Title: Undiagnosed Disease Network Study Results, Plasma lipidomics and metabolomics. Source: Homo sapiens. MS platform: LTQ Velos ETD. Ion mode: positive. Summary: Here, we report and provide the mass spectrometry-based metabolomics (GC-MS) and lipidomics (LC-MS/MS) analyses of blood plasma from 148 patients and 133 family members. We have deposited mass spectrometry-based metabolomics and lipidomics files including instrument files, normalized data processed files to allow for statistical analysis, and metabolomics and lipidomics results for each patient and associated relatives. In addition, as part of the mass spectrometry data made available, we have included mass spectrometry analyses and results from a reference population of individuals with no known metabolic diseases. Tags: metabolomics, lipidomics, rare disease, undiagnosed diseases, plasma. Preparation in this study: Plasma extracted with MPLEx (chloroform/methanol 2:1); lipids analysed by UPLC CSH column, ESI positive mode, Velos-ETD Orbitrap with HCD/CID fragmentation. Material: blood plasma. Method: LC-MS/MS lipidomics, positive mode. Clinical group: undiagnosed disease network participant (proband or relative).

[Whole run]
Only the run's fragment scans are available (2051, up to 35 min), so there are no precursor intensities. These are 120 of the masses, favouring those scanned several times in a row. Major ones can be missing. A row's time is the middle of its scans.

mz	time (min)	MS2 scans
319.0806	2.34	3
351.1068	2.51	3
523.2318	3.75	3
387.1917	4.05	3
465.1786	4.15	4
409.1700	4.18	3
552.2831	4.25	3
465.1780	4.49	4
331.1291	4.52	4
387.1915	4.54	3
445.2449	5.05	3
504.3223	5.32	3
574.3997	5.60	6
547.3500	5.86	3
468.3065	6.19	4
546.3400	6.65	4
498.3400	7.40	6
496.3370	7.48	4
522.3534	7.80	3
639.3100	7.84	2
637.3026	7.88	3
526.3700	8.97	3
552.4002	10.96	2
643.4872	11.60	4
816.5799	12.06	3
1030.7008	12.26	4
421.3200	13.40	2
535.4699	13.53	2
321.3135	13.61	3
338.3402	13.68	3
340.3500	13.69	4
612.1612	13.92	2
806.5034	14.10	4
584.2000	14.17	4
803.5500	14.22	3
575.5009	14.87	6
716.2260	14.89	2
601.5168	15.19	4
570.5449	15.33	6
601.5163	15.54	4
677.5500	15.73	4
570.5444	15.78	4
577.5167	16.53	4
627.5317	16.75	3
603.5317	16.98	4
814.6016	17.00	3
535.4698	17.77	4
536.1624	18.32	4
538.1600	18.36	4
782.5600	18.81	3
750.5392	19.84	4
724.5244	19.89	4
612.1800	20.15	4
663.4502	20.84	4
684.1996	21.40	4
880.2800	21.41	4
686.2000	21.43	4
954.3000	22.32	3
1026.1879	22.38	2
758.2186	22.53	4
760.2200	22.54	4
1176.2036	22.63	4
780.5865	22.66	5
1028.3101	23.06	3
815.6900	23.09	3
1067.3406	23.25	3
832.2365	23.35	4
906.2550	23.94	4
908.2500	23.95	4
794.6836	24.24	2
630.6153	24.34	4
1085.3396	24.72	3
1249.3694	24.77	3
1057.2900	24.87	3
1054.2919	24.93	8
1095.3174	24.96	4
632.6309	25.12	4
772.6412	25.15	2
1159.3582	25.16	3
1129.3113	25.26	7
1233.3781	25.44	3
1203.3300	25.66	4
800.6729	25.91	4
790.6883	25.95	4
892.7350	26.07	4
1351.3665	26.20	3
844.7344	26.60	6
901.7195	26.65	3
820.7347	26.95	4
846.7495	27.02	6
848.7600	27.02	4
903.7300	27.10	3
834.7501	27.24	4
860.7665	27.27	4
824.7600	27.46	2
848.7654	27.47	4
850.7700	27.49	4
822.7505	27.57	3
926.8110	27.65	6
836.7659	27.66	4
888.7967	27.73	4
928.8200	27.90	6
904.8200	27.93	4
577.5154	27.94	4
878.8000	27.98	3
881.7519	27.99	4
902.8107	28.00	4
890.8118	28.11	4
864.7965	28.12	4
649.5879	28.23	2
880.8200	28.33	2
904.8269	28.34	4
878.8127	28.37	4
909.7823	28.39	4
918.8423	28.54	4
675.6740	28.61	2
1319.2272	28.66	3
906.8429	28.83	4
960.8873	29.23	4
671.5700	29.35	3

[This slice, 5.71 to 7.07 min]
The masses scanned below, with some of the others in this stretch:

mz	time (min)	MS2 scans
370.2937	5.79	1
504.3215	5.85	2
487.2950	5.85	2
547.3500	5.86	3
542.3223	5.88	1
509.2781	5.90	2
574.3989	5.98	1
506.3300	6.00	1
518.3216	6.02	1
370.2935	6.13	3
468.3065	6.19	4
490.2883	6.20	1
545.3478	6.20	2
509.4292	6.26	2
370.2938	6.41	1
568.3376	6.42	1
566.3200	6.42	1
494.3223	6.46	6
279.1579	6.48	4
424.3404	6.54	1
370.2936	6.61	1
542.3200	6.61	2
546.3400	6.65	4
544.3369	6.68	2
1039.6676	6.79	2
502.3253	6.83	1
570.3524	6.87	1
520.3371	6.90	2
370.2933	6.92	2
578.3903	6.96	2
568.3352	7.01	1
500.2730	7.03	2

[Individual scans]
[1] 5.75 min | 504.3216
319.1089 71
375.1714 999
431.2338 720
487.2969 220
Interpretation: Tentative composition C29H47NO4P+.
Ranked candidates for C29H43O4P [M+NH4]+: CC(C)(C)c1cc2c(c(C(C)(C)C)c1)OP(=O)(O)Oc1c(cc(C(C)(C)C)cc1C(C)(C)C)C2: 0.47 | not listed: 0.53
Peaks: 319.1089 C17H20O4P+ | 375.1714 C21H28O4P+ | 431.2338 C25H36O4P+ loss of C4H11N | 487.2969 C29H44O4P+ loss of NH3

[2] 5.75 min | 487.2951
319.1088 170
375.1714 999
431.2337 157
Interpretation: [M+H]+ of C29H43O4P; best candidate, uncertain: CC(C)(C)c1cc2c(c(C(C)(C)C)c1)OP(=O)(O)Oc1c(cc(C(C)(C)C)cc1C(C)(C)C)C2. Likely class: Organic phosphoric acids and derivatives.
Ranked candidates for C29H43O4P [M+H]+: CC(C)(C)c1cc2c(c(C(C)(C)C)c1)OP(=O)(O)Oc1c(cc(C(C)(C)C)cc1C(C)(C)C)C2: 0.53 | CC(C)(C)c1ccc2c(C(C)(C)C)c1Cc1c(C(C)(C)C)ccc(c1C(C)(C)C)OP(=O)(O)O2: 0.04 | COP1(=O)Oc2c(cc(C(C)(C)C)cc2C(C)(C)C)-c2cc(C(C)(C)C)cc(C(C)(C)C)c2O1: 0.04 | CC(C)(C)c1cc2c(c(C(C)(C)C)c1)Cc1c(cc(C(C)(C)C)cc1C(C)(C)C)OP(=O)(O)O2: 0.04 | not listed: 0.35
Peaks: 319.1088 C17H20O4P+ | 375.1714 C21H28O4P+ | 431.2337 C25H36O4P+ loss of C4H8

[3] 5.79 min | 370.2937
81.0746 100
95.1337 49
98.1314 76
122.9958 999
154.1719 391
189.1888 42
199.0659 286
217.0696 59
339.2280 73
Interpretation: Tentative composition C21H40NO4+. This scan alone may not settle the call.

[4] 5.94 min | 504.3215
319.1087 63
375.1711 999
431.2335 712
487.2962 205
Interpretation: Comes out with scan 2, and the two masses fit one molecule, C29H43O4P, as [M+H]+ there and [M+NH4]+ here. The ion is then C29H47NO4P+.
Ranked candidates for C29H43O4P [M+NH4]+: CC(C)(C)c1cc2c(c(C(C)(C)C)c1)OP(=O)(O)Oc1c(cc(C(C)(C)C)cc1C(C)(C)C)C2: 0.47 | not listed: 0.53
Peaks: 319.1087 C17H20O4P+ | 375.1711 C21H28O4P+ | 431.2335 C25H36O4P+ loss of C4H11N | 487.2962 C29H44O4P+ loss of NH3

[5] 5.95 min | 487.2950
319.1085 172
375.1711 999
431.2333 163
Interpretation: [M+H]+ of C29H43O4P; best candidate, uncertain: CC(C)(C)c1cc2c(c(C(C)(C)C)c1)OP(=O)(O)Oc1c(cc(C(C)(C)C)cc1C(C)(C)C)C2. Likely class: Organic phosphoric acids and derivatives.
Ranked candidates for C29H43O4P [M+H]+: CC(C)(C)c1cc2c(c(C(C)(C)C)c1)OP(=O)(O)Oc1c(cc(C(C)(C)C)cc1C(C)(C)C)C2: 0.54 | CC(C)(C)c1ccc2c(C(C)(C)C)c1Cc1c(C(C)(C)C)ccc(c1C(C)(C)C)OP(=O)(O)O2: 0.04 | COP1(=O)Oc2c(cc(C(C)(C)C)cc2C(C)(C)C)-c2cc(C(C)(C)C)cc(C(C)(C)C)c2O1: 0.04 | CC(C)(C)c1cc2c(c(C(C)(C)C)c1)Cc1c(cc(C(C)(C)C)cc1C(C)(C)C)OP(=O)(O)O2: 0.04 | not listed: 0.34
Peaks: 319.1085 C17H20O4P+ | 375.1711 C21H28O4P+ | 431.2333 C25H36O4P+ loss of C4H8

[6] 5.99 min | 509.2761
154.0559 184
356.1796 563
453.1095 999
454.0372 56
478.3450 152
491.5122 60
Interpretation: This mass peaks at the same time as that of scan 2, and the two masses fit one molecule, C29H43O4P, as [M+H]+ there and [M+Na]+ here. So this ion is probably C29H43NaO4P+.

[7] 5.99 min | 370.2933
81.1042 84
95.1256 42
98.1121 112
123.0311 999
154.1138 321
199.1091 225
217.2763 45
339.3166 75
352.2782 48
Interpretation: Tentative composition C21H40NO4+. This scan alone may not settle the call.
Peaks: 123.0311 C6H5NO2+•

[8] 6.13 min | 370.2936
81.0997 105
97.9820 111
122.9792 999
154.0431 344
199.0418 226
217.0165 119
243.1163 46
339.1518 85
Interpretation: Tentative composition C21H40NO4+.

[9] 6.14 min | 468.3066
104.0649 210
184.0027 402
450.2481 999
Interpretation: Tentative composition C22H47NO7P+. This scan alone may not settle the call. Some main peaks are unassigned, so the spectrum may be mixed.

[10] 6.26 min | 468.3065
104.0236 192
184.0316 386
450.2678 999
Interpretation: Composition C22H47NO7P+; not identified further. This scan alone may not settle the call. Some main peaks are unassigned, so the spectrum may be mixed.

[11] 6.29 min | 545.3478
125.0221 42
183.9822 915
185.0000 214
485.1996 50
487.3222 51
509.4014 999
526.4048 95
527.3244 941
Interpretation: Tentative composition C31H50N2O4P+. This ion alone may not settle the call. Some main peaks are unassigned, so the spectrum may be mixed.

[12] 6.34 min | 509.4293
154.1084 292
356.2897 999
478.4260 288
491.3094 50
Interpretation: Ranked ion formulas (unconfirmed): C30H57N2O4+ 0.34.

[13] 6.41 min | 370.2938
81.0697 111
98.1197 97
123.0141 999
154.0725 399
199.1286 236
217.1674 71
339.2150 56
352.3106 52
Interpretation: Tentative composition C21H40NO4+. Some main peaks are unassigned, so the spectrum may be mixed.

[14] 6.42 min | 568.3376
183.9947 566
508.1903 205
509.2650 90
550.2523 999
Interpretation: Tentative composition C30H51NO7P+. This scan alone may not settle the call. Some main peaks are unassigned, so the spectrum may be mixed.

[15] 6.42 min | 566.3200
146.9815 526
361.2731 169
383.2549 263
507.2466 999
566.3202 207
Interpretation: Likely the lipid LPC 20:4 (C28H50NO7P, [M+Na]+).
Peaks: 146.9815 C2H5NaO4P+ | 361.2731 C23H37O3+ | 507.2466 C25H41NaO7P+ loss of C3H9N | 566.3202 C28H50NNaO7P+ (precursor)

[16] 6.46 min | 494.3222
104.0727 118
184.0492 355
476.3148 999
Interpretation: Tentative composition C24H49NO7P+. This scan alone may not settle the call.

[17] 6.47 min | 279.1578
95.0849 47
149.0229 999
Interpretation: [M+H]+ of C16H22O4; a weak lead is Dibutyl phthalate, CCCCOC(=O)c1ccccc1C(=O)OCCCC or something close to it. Likely class: Benzene and substituted derivatives.
Peaks: 95.0849 C7H11+ | 149.0229 C8H5O3+

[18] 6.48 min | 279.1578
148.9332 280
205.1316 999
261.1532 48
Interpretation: Composition C16H23O4+; not identified further. This scan alone may not settle the call. Some main peaks are unassigned, so the spectrum may be mixed.

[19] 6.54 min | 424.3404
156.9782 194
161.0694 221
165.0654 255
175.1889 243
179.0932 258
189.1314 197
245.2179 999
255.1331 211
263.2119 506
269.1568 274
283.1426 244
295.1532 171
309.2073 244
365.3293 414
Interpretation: Tentative composition C25H46NO4+. This scan alone may not settle the call.

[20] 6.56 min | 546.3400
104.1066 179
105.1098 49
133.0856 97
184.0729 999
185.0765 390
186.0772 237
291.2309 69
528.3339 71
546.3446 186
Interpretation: Low-mass fragments fit 133.0856 C6H13O3+, 104.1066 C5H14NO+.

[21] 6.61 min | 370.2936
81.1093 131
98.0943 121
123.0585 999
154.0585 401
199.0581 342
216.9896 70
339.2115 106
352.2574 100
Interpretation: Tentative composition C21H40NO4+. This scan alone may not settle the call. Some main peaks are unassigned, so the spectrum may be mixed.

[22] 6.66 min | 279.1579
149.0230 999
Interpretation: [M+H]+ of C16H22O4; a weak lead is Dibutyl phthalate, CCCCOC(=O)c1ccccc1C(=O)OCCCC or something close to it. Likely class: Benzene and substituted derivatives.
Peaks: 149.0230 C8H5O3+

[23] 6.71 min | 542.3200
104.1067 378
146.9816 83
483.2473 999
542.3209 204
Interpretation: C26H50NNaO7P+; most likely C26H50NO7P as [M+Na]+. No structure assigned. Likely class: Glycerophospholipids.
Peaks: 104.1067 C5H14NO+ | 146.9816 C2H5NaO4P+ | 483.2473 C23H41NaO7P+ loss of C3H9N | 542.3209 C26H50NNaO7P+ (precursor)

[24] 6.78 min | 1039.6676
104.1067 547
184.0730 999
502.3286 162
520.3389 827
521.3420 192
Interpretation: Tentative composition C52H101N2O14P2+. Likely class: Glycerophospholipids.
Peaks: 104.1067 C5H14NO+ | 184.0730 C5H15NO4P+

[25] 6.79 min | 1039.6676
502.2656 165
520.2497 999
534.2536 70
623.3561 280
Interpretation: Tentative composition C52H101N2O14P2+. This scan alone may not settle the call. Some main peaks are unassigned, so the spectrum may be mixed.

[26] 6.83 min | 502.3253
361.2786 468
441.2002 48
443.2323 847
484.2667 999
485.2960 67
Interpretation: Tentative composition C26H49NO6P+. This scan alone may not settle the call. Some main peaks are unassigned, so the spectrum may be mixed.

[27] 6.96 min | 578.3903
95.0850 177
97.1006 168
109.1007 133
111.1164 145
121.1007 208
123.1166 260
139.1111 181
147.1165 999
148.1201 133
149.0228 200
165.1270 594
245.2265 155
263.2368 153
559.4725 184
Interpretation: Low-mass fragments fit 165.1270 C11H17O+, 147.1165 C11H15+, 123.1166 C9H15+, 121.1007 C9H13+, 111.1164 C8H15+, 109.1007 C8H13+, 97.1006 C7H13+, 95.0850 C7H11+.

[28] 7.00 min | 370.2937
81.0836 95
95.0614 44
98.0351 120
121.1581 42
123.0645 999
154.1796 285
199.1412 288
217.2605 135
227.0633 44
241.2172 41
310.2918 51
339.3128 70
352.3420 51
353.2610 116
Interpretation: Tentative composition C21H40NO4+. This scan alone may not settle the call.
Peaks: 123.0645 C4H11O4+

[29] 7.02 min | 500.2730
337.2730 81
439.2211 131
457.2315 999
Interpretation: Tentatively the lipid LPE 18:2 (C23H44NO7P, [M+Na]+).
Peaks: 337.2730 C21H37O3+ | 439.2211 C21H37NaO6P+ loss of C2H7NO | 457.2315 C21H39NaO7P+ loss of C2H5N

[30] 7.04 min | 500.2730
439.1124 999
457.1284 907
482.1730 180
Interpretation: Composition C23H44NNaO7P+; not identified further. This scan alone may not settle the call. Some main peaks are unassigned, so the spectrum may be mixed.

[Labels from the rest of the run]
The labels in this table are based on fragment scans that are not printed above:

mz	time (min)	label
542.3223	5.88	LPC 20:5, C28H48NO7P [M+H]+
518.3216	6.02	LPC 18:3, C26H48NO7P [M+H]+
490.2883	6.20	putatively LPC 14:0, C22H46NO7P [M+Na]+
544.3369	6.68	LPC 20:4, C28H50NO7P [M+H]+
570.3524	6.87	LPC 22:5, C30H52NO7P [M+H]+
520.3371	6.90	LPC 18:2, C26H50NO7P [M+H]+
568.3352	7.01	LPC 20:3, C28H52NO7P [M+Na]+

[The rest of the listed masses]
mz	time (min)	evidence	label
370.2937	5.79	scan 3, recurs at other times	tentatively C21H40NO4+ (perhaps background, or a peak's tail)
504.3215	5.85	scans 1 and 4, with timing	probably [M+NH4]+ of the molecule that gives 487.2950 (C29H43O4P), usually a lab contaminant
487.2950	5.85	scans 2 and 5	tentatively CC(C)(C)c1cc2c(c(C(C)(C)C)c1)OP(=O)(O)Oc1c(cc(C(C)(C)C)cc1C(C)(C)C)C2, C29H43O4P [M+H]+, usually a lab contaminant
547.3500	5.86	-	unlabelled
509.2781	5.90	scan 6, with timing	probably [M+Na]+ of the molecule that gives 487.2950 (C29H43O4P), usually a lab contaminant
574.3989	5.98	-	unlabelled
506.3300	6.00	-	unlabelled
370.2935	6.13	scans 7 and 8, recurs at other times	tentatively C21H40NO4+ (perhaps background, or a peak's tail)
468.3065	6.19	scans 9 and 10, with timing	probably [M+H]+ of the molecule that gives 490.2883 (putatively LPC 14:0)
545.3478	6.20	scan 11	tentatively C31H50N2O4P+ (the spectrum may be mixed)
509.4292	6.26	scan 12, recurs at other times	unlabelled (perhaps background, or a peak's tail)
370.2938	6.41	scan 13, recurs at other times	tentatively C21H40NO4+ (the spectrum may be mixed) (perhaps background, or a peak's tail)
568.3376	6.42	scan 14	tentatively C30H51NO7P+ (the spectrum may be mixed)
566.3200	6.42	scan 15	likely LPC 20:4, C28H50NO7P [M+Na]+
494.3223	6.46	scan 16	tentatively C24H49NO7P+
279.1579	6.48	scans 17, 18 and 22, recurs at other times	tentatively Dibutyl phthalate or an isomer, C16H22O4 [M+H]+, usually a lab contaminant (perhaps background, or a peak's tail)
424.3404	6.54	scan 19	tentatively C25H46NO4+
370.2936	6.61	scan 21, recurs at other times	tentatively C21H40NO4+ (the spectrum may be mixed) (perhaps background, or a peak's tail)
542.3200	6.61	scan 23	probably C26H50NO7P [M+Na]+
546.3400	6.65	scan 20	unlabelled
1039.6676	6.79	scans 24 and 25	tentatively C52H101N2O14P2+
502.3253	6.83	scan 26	tentatively C26H49NO6P+ (the spectrum may be mixed)
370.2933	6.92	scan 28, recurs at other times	tentatively C21H40NO4+ (perhaps background, or a peak's tail)
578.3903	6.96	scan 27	unlabelled
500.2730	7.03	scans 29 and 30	tentatively LPE 18:2, C23H44NO7P [M+Na]+

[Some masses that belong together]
- At 5.85 min, 3 masses probably come from one molecule, tentatively CC(C)(C)c1cc2c(c(C(C)(C)C)c1)OP(=O)(O)Oc1c(cc(C(C)(C)C)cc1C(C)(C)C)C2 (C29H43O4P), usually a lab contaminant: 487.2950 [M+H]+, 509.2781 [M+Na]+ and 504.3215 [M+NH4]+.
- At 6.20 min, 2 masses probably come from one molecule, putatively LPC 14:0 (C22H46NO7P): 490.2883 [M+Na]+ and 468.3065 [M+H]+.